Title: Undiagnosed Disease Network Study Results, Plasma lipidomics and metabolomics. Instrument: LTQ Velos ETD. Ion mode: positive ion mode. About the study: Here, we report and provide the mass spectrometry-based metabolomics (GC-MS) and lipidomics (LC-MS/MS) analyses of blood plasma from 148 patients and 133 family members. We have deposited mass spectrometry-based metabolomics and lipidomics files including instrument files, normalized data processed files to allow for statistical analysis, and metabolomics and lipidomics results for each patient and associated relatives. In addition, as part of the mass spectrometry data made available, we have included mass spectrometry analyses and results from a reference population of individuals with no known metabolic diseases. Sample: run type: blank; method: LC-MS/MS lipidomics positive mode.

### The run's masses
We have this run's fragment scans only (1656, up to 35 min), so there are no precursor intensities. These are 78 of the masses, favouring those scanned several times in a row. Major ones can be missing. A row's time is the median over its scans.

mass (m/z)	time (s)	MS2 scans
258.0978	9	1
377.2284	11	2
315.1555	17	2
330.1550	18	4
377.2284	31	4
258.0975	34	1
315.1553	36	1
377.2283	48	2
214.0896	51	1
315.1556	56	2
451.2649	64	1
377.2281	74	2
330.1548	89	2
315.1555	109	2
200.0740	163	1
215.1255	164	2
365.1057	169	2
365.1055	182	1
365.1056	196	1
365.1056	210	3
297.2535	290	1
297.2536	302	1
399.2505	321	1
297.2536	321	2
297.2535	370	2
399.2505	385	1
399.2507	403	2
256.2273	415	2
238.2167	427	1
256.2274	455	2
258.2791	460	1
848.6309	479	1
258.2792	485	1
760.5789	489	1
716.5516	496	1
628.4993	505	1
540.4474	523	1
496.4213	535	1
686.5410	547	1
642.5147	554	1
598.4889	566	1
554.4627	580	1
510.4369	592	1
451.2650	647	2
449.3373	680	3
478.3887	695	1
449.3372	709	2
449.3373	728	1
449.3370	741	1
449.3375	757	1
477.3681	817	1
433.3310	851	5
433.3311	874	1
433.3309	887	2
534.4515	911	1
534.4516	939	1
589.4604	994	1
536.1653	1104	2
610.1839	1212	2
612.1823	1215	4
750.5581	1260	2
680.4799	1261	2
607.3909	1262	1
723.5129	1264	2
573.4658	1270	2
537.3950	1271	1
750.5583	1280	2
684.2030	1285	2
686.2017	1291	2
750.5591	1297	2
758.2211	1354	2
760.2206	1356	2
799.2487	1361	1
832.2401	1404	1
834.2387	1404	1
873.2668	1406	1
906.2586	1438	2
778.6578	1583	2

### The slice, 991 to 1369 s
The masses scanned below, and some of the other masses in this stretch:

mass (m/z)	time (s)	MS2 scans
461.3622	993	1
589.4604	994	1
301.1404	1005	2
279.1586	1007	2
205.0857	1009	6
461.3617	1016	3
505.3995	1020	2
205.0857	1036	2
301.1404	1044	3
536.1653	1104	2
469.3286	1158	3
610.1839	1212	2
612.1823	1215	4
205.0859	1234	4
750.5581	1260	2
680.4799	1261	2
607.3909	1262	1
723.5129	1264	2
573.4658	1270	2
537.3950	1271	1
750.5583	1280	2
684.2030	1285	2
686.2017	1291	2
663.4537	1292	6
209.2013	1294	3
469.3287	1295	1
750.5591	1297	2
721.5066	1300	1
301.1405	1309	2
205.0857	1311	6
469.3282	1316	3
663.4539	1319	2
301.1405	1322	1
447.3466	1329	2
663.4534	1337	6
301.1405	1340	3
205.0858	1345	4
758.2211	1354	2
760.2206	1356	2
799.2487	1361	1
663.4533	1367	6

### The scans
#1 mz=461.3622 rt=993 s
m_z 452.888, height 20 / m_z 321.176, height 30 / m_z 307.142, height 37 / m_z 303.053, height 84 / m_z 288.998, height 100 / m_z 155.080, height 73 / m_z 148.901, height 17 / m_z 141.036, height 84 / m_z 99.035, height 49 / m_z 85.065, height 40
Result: Ion formula probably C29H49O4+. A better scan would help confirm this. Much of the strong signal is not assigned to this ion.

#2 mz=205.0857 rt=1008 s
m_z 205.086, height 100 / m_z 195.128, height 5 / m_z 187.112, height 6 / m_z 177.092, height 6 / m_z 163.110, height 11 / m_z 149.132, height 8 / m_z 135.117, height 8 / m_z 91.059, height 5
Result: Ion formula C12H13O3+; adduct and structure open. A better scan would help confirm this.

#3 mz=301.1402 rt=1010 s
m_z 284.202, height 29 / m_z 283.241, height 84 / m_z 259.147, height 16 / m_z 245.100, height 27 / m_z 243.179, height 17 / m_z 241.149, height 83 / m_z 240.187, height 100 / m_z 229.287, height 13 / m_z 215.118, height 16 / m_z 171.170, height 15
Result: Ion formula C16H22NaO4+; adduct and structure open. This ion alone may not settle the call. Much of the strong signal is not assigned to this ion.

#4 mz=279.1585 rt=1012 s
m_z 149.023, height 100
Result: C16H23O4+; most likely C16H22O4 as [M+H]+. No structure assigned. Estimated probability 0.85.
Peaks: m/z 149.023 C8H5O3+
Ranked candidates for C16H22O4 [M+H]+: Dibutyl phthalate, CCCCOC(=O)c1ccccc1C(=O)OCCCC, p=26%; Diisobutyl phthalate, CC(C)COC(=O)c1ccccc1C(=O)OCC(C)C, p=6%; Octyl hydrogen phthalate, CCCCCCCCOC(=O)c1ccccc1C(=O)O, p=6%; other, p=62%

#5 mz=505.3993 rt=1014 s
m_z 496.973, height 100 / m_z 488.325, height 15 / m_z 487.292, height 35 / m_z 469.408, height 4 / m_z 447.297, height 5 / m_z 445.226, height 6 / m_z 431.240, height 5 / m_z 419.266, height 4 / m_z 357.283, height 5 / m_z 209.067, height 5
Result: Ion formula probably C30H53N2O4+. A better scan would help confirm this. Much of the strong signal is not assigned to this ion.

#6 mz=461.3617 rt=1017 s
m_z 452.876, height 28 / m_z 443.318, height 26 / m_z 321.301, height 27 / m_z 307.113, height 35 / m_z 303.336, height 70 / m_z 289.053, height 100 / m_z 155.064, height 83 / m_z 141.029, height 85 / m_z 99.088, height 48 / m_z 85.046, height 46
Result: Ion formula probably C29H49O4+. A better scan would help confirm this. Much of the strong signal is not assigned to this ion.

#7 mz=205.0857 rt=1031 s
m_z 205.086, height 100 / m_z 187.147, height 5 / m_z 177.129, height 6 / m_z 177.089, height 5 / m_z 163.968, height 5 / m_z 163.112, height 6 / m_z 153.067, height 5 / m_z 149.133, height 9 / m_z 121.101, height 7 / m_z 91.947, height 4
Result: Ion formula probably C12H13O3+. A better scan would help confirm this.

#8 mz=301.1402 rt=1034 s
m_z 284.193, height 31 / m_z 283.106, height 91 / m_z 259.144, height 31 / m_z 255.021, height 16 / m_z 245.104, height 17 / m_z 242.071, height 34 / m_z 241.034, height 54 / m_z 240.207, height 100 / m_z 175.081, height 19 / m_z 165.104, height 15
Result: Ion formula C16H22NaO4+; adduct and structure open. This ion alone may not settle the call. Much of the strong signal is not assigned to this ion.

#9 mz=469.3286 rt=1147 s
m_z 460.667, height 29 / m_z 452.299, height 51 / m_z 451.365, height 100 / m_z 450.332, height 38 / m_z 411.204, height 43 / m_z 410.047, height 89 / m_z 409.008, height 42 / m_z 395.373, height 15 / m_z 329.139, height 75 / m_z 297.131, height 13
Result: Ion formula probably C28H46NaO4+. This ion alone may not settle the call. Much of the strong signal is not assigned to this ion.

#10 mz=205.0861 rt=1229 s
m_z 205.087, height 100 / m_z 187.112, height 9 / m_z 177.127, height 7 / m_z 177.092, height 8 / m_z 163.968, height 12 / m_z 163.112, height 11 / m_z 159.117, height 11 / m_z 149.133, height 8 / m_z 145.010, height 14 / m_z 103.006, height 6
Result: Ion formula probably C12H13O3+. The call may need more than this one scan.

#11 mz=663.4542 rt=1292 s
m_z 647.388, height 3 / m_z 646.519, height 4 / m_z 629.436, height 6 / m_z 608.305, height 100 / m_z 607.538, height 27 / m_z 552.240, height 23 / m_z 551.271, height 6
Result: Ion formula C42H64O4P+; adduct and structure open. A better scan would help confirm this. Much of the strong signal is not assigned to this ion.

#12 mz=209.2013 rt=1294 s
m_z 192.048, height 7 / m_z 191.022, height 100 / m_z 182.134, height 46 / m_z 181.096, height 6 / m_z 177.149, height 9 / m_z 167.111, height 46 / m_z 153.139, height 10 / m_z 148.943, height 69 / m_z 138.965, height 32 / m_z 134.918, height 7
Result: Mass differences fit C4H8 to 153.139. Small ions: 153.139 C9H17N2+.

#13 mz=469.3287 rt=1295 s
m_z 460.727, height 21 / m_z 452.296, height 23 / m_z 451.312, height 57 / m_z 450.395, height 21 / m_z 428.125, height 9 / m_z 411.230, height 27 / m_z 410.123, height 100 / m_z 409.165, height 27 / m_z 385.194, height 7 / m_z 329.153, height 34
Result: Ion formula probably C28H46NaO4+. This ion alone may not settle the call. Much of the strong signal is not assigned to this ion.

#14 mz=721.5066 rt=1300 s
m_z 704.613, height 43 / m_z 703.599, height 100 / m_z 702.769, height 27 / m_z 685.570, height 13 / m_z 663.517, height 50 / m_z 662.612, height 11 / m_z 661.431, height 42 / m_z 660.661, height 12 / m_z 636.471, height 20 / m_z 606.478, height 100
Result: Ion formula probably C38H73O12+. A better scan would help confirm this. Much of the strong signal is not assigned to this ion.

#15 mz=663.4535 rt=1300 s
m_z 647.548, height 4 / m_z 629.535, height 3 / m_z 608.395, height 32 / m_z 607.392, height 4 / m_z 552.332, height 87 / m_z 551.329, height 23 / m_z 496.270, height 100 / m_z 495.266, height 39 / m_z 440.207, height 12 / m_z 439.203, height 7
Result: Likely Tris(2,4-di-tert-butylphenyl)phosphate, CC(C)(C)c1ccc(OP(=O)(Oc2ccc(C(C)(C)C)cc2C(C)(C)C)Oc2ccc(C(C)(C)C)cc2C(C)(C)C)c(C(C)(C)C)c1 (C42H63O4P, [M+H]+). Estimated probability 0.81.
Peaks: m/z 439.203 C26H32O4P+; m/z 495.266 C30H40O4P+; m/z 551.329 C34H48O4P+; m/z 552.332 C34H49O4P+•; m/z 608.395 C38H57O4P+•
Ranked candidates for C42H63O4P [M+H]+: Tris(2,4-di-tert-butylphenyl)phosphate, CC(C)(C)c1ccc(OP(=O)(Oc2ccc(C(C)(C)C)cc2C(C)(C)C)Oc2ccc(C(C)(C)C)cc2C(C)(C)C)c(C(C)(C)C)c1, p=81%; other, p=19%

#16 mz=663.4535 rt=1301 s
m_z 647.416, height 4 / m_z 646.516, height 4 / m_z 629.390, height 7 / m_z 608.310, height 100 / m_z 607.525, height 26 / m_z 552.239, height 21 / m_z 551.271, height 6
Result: Ion formula C42H64O4P+; adduct and structure open. A better scan would help confirm this. Much of the strong signal is not assigned to this ion.

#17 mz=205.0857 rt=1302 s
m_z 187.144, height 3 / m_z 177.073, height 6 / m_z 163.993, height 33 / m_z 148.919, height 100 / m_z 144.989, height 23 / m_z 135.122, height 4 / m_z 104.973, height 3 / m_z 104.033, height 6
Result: Ion formula probably C12H13O3+. A better scan would help confirm this. Much of the strong signal is not assigned to this ion.

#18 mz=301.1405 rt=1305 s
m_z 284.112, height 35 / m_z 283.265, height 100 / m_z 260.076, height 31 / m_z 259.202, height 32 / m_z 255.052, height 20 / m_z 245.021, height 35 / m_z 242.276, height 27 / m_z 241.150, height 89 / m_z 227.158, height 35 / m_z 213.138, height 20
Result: Ion formula C16H22NaO4+; adduct and structure open. This ion alone may not settle the call. Much of the strong signal is not assigned to this ion.

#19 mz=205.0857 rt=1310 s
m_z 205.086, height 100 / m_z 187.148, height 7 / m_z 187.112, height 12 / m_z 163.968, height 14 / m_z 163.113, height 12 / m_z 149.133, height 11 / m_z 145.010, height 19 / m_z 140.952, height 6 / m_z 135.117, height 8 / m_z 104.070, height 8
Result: Ion formula probably C12H13O3+. A better scan would help confirm this.

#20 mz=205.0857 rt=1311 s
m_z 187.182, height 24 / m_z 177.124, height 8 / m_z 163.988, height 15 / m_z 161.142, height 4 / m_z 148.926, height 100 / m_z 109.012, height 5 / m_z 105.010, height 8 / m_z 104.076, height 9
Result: Ion formula probably C12H13O3+. A better scan would help confirm this. Much of the strong signal is not assigned to this ion.

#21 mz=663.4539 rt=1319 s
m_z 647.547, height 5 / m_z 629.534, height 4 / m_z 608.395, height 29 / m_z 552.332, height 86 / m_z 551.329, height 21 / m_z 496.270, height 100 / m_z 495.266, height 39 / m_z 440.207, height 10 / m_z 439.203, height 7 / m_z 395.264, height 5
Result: Likely Tris(2,4-di-tert-butylphenyl)phosphate, CC(C)(C)c1ccc(OP(=O)(Oc2ccc(C(C)(C)C)cc2C(C)(C)C)Oc2ccc(C(C)(C)C)cc2C(C)(C)C)c(C(C)(C)C)c1 (C42H63O4P, [M+H]+). Estimated probability 0.81.
Peaks: m/z 439.203 C26H32O4P+; m/z 495.266 C30H40O4P+; m/z 551.329 C34H48O4P+; m/z 552.332 C34H49O4P+•; m/z 608.395 C38H57O4P+•
Ranked candidates for C42H63O4P [M+H]+: Tris(2,4-di-tert-butylphenyl)phosphate, CC(C)(C)c1ccc(OP(=O)(Oc2ccc(C(C)(C)C)cc2C(C)(C)C)Oc2ccc(C(C)(C)C)cc2C(C)(C)C)c(C(C)(C)C)c1, p=81%; other, p=19%

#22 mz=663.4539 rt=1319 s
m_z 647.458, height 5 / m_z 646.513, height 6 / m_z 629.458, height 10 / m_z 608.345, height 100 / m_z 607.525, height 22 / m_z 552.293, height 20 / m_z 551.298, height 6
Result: Ion formula C42H64O4P+; adduct and structure open. A better scan would help confirm this. Much of the strong signal is not assigned to this ion.

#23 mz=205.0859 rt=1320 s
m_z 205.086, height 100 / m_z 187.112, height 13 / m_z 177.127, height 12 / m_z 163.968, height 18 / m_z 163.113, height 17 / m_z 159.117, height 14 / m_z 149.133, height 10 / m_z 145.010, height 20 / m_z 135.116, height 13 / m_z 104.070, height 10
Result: Ion formula probably C12H13O3+. A better scan would help confirm this.

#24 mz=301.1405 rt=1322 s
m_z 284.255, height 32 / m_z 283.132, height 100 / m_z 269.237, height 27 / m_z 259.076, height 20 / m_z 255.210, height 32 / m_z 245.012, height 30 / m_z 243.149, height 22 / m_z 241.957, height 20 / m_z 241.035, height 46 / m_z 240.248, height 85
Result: Ion formula probably C16H22NaO4+. This ion alone may not settle the call. Much of the strong signal is not assigned to this ion.

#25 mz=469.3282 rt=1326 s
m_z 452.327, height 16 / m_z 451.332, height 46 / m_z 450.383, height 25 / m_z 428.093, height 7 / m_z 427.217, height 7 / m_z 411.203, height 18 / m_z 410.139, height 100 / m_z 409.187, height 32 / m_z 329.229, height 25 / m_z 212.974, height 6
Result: Ion formula probably C28H46NaO4+. This ion alone may not settle the call. Much of the strong signal is not assigned to this ion.

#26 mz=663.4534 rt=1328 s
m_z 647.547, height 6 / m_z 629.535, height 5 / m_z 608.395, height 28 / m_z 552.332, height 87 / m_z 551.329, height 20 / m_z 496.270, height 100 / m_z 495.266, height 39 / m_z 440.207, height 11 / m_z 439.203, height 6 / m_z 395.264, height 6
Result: Likely Tris(2,4-di-tert-butylphenyl)phosphate, CC(C)(C)c1ccc(OP(=O)(Oc2ccc(C(C)(C)C)cc2C(C)(C)C)Oc2ccc(C(C)(C)C)cc2C(C)(C)C)c(C(C)(C)C)c1 (C42H63O4P, [M+H]+). Estimated probability 0.81.
Peaks: m/z 439.203 C26H32O4P+; m/z 495.266 C30H40O4P+; m/z 551.329 C34H48O4P+; m/z 552.332 C34H49O4P+•; m/z 608.395 C38H57O4P+•
Ranked candidates for C42H63O4P [M+H]+: Tris(2,4-di-tert-butylphenyl)phosphate, CC(C)(C)c1ccc(OP(=O)(Oc2ccc(C(C)(C)C)cc2C(C)(C)C)Oc2ccc(C(C)(C)C)cc2C(C)(C)C)c(C(C)(C)C)c1, p=81%; other, p=19%

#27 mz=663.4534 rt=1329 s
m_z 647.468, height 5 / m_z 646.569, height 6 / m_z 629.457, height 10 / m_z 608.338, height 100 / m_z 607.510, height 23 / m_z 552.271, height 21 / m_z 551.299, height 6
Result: Ion formula C42H64O4P+; adduct and structure open. A better scan would help confirm this. Much of the strong signal is not assigned to this ion.

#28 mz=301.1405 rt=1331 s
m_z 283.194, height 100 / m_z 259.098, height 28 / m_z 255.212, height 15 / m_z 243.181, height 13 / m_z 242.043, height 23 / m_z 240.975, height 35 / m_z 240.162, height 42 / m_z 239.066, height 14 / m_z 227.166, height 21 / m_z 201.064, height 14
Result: Ion formula probably C16H22NaO4+. This ion alone may not settle the call. Much of the strong signal is not assigned to this ion.

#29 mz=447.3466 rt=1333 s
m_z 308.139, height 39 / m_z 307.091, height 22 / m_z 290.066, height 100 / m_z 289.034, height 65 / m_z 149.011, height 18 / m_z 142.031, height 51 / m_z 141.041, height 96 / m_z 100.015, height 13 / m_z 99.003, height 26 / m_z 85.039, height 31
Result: Ion formula probably C28H47O4+. A better scan would help confirm this. Much of the strong signal is not assigned to this ion.

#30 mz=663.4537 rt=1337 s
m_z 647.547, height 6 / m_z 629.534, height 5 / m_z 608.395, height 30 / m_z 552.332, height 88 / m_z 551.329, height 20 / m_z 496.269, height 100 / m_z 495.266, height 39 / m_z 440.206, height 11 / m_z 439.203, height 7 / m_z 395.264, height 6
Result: Likely Tris(2,4-di-tert-butylphenyl)phosphate, CC(C)(C)c1ccc(OP(=O)(Oc2ccc(C(C)(C)C)cc2C(C)(C)C)Oc2ccc(C(C)(C)C)cc2C(C)(C)C)c(C(C)(C)C)c1 (C42H63O4P, [M+H]+). Estimated probability 0.81.
Peaks: m/z 439.203 C26H32O4P+; m/z 495.266 C30H40O4P+; m/z 551.329 C34H48O4P+; m/z 552.332 C34H49O4P+•; m/z 608.395 C38H57O4P+•
Ranked candidates for C42H63O4P [M+H]+: Tris(2,4-di-tert-butylphenyl)phosphate, CC(C)(C)c1ccc(OP(=O)(Oc2ccc(C(C)(C)C)cc2C(C)(C)C)Oc2ccc(C(C)(C)C)cc2C(C)(C)C)c(C(C)(C)C)c1, p=81%; other, p=19%

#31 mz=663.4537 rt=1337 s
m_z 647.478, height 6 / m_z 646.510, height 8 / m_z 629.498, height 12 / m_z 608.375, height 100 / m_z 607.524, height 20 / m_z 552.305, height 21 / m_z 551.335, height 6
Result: Ion formula C42H64O4P+; adduct and structure open. A better scan would help confirm this. Much of the strong signal is not assigned to this ion.

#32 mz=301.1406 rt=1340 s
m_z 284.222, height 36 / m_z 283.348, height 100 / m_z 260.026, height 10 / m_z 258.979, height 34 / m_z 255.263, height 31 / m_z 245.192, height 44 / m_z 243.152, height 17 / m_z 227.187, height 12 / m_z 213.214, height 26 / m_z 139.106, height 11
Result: Ion formula probably C16H22NaO4+. This ion alone may not settle the call. Much of the strong signal is not assigned to this ion.

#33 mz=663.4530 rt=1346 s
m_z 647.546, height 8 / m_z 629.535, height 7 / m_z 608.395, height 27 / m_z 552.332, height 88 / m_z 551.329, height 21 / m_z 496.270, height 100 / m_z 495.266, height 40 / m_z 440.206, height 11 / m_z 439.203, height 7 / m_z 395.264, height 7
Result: Likely Tris(2,4-di-tert-butylphenyl)phosphate, CC(C)(C)c1ccc(OP(=O)(Oc2ccc(C(C)(C)C)cc2C(C)(C)C)Oc2ccc(C(C)(C)C)cc2C(C)(C)C)c(C(C)(C)C)c1 (C42H63O4P, [M+H]+). Estimated probability 0.81.
Peaks: m/z 439.203 C26H32O4P+; m/z 495.266 C30H40O4P+; m/z 551.329 C34H48O4P+; m/z 552.332 C34H49O4P+•; m/z 608.395 C38H57O4P+•
Ranked candidates for C42H63O4P [M+H]+: Tris(2,4-di-tert-butylphenyl)phosphate, CC(C)(C)c1ccc(OP(=O)(Oc2ccc(C(C)(C)C)cc2C(C)(C)C)Oc2ccc(C(C)(C)C)cc2C(C)(C)C)c(C(C)(C)C)c1, p=81%; other, p=19%

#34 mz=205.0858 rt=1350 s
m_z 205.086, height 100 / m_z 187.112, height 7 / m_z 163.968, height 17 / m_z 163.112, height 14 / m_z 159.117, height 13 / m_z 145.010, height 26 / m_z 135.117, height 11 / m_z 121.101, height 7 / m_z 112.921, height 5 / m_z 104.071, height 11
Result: No confident match or formula.

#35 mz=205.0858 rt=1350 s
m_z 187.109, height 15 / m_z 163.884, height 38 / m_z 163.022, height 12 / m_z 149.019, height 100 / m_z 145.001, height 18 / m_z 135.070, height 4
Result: Ion formula probably C12H13O3+. Much of the strong signal is not assigned to this ion.

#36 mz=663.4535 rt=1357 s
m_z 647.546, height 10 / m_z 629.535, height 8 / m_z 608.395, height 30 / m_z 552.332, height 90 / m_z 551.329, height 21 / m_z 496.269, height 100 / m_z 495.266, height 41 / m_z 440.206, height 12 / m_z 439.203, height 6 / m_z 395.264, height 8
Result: Likely Tris(2,4-di-tert-butylphenyl)phosphate, CC(C)(C)c1ccc(OP(=O)(Oc2ccc(C(C)(C)C)cc2C(C)(C)C)Oc2ccc(C(C)(C)C)cc2C(C)(C)C)c(C(C)(C)C)c1 (C42H63O4P, [M+H]+). Estimated probability 0.81. Class: Organic phosphoric acids and derivatives.
Peaks: m/z 439.203 C26H32O4P+; m/z 495.266 C30H40O4P+; m/z 551.329 C34H48O4P+; m/z 552.332 C34H49O4P+•; m/z 608.395 C38H57O4P+•
Ranked candidates for C42H63O4P [M+H]+: Tris(2,4-di-tert-butylphenyl)phosphate, CC(C)(C)c1ccc(OP(=O)(Oc2ccc(C(C)(C)C)cc2C(C)(C)C)Oc2ccc(C(C)(C)C)cc2C(C)(C)C)c(C(C)(C)C)c1, p=81%; other, p=19%

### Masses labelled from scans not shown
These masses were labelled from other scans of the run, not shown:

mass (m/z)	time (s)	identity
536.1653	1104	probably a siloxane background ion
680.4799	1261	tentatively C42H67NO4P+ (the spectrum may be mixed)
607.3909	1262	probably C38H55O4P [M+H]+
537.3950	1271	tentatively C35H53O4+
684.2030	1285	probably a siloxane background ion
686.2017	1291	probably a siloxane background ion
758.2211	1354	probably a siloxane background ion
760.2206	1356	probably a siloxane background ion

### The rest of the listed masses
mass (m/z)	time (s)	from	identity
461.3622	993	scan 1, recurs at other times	tentatively C29H49O4+ (the spectrum may be mixed) (perhaps background, or a peak's tail)
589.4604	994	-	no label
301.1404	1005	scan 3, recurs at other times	probably C16H22NaO4+ (the spectrum may be mixed) (perhaps background, or a peak's tail)
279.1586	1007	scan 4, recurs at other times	probably C16H22O4 [M+H]+ (perhaps background, or a peak's tail)
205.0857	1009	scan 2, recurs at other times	probably C12H13O3+ (perhaps background, or a peak's tail)
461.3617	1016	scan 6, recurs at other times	tentatively C29H49O4+ (the spectrum may be mixed) (perhaps background, or a peak's tail)
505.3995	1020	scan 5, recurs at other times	tentatively C30H53N2O4+ (the spectrum may be mixed) (perhaps background, or a peak's tail)
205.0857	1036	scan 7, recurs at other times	tentatively C12H13O3+ (perhaps background, or a peak's tail)
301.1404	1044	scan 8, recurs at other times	probably C16H22NaO4+ (the spectrum may be mixed) (perhaps background, or a peak's tail)
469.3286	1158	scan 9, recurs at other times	tentatively C28H46NaO4+ (the spectrum may be mixed) (perhaps background, or a peak's tail)
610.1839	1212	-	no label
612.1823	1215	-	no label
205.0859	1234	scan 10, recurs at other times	tentatively C12H13O3+ (perhaps background, or a peak's tail)
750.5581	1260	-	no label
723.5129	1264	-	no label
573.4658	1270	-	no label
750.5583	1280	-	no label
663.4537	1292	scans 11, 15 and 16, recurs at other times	likely Tris(2,4-di-tert-butylphenyl)phosphate, C42H63O4P [M+H]+, usually a lab contaminant (perhaps background, or a peak's tail)
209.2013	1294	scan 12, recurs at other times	no label (perhaps background, or a peak's tail)
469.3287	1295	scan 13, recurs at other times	tentatively C28H46NaO4+ (the spectrum may be mixed) (perhaps background, or a peak's tail)
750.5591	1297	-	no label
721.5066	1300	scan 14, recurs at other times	tentatively C38H73O12+ (the spectrum may be mixed) (perhaps background, or a peak's tail)
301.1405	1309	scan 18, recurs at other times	probably C16H22NaO4+ (the spectrum may be mixed) (perhaps background, or a peak's tail)
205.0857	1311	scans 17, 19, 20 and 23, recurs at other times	tentatively C12H13O3+ (the spectrum may be mixed) (perhaps background, or a peak's tail)
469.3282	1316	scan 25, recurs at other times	tentatively C28H46NaO4+ (the spectrum may be mixed) (perhaps background, or a peak's tail)
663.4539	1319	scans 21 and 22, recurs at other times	likely Tris(2,4-di-tert-butylphenyl)phosphate, C42H63O4P [M+H]+, usually a lab contaminant (perhaps background, or a peak's tail)
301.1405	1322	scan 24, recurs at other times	tentatively C16H22NaO4+ (the spectrum may be mixed) (perhaps background, or a peak's tail)
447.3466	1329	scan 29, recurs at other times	tentatively C28H47O4+ (the spectrum may be mixed) (perhaps background, or a peak's tail)
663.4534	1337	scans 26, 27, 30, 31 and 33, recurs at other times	likely Tris(2,4-di-tert-butylphenyl)phosphate, C42H63O4P [M+H]+, usually a lab contaminant (perhaps background, or a peak's tail)
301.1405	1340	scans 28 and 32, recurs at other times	tentatively C16H22NaO4+ (the spectrum may be mixed) (perhaps background, or a peak's tail)
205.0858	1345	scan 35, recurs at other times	tentatively C12H13O3+ (the spectrum may be mixed) (perhaps background, or a peak's tail)
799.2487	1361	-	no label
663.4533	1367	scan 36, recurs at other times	likely Tris(2,4-di-tert-butylphenyl)phosphate, C42H63O4P [M+H]+, usually a lab contaminant (perhaps background, or a peak's tail)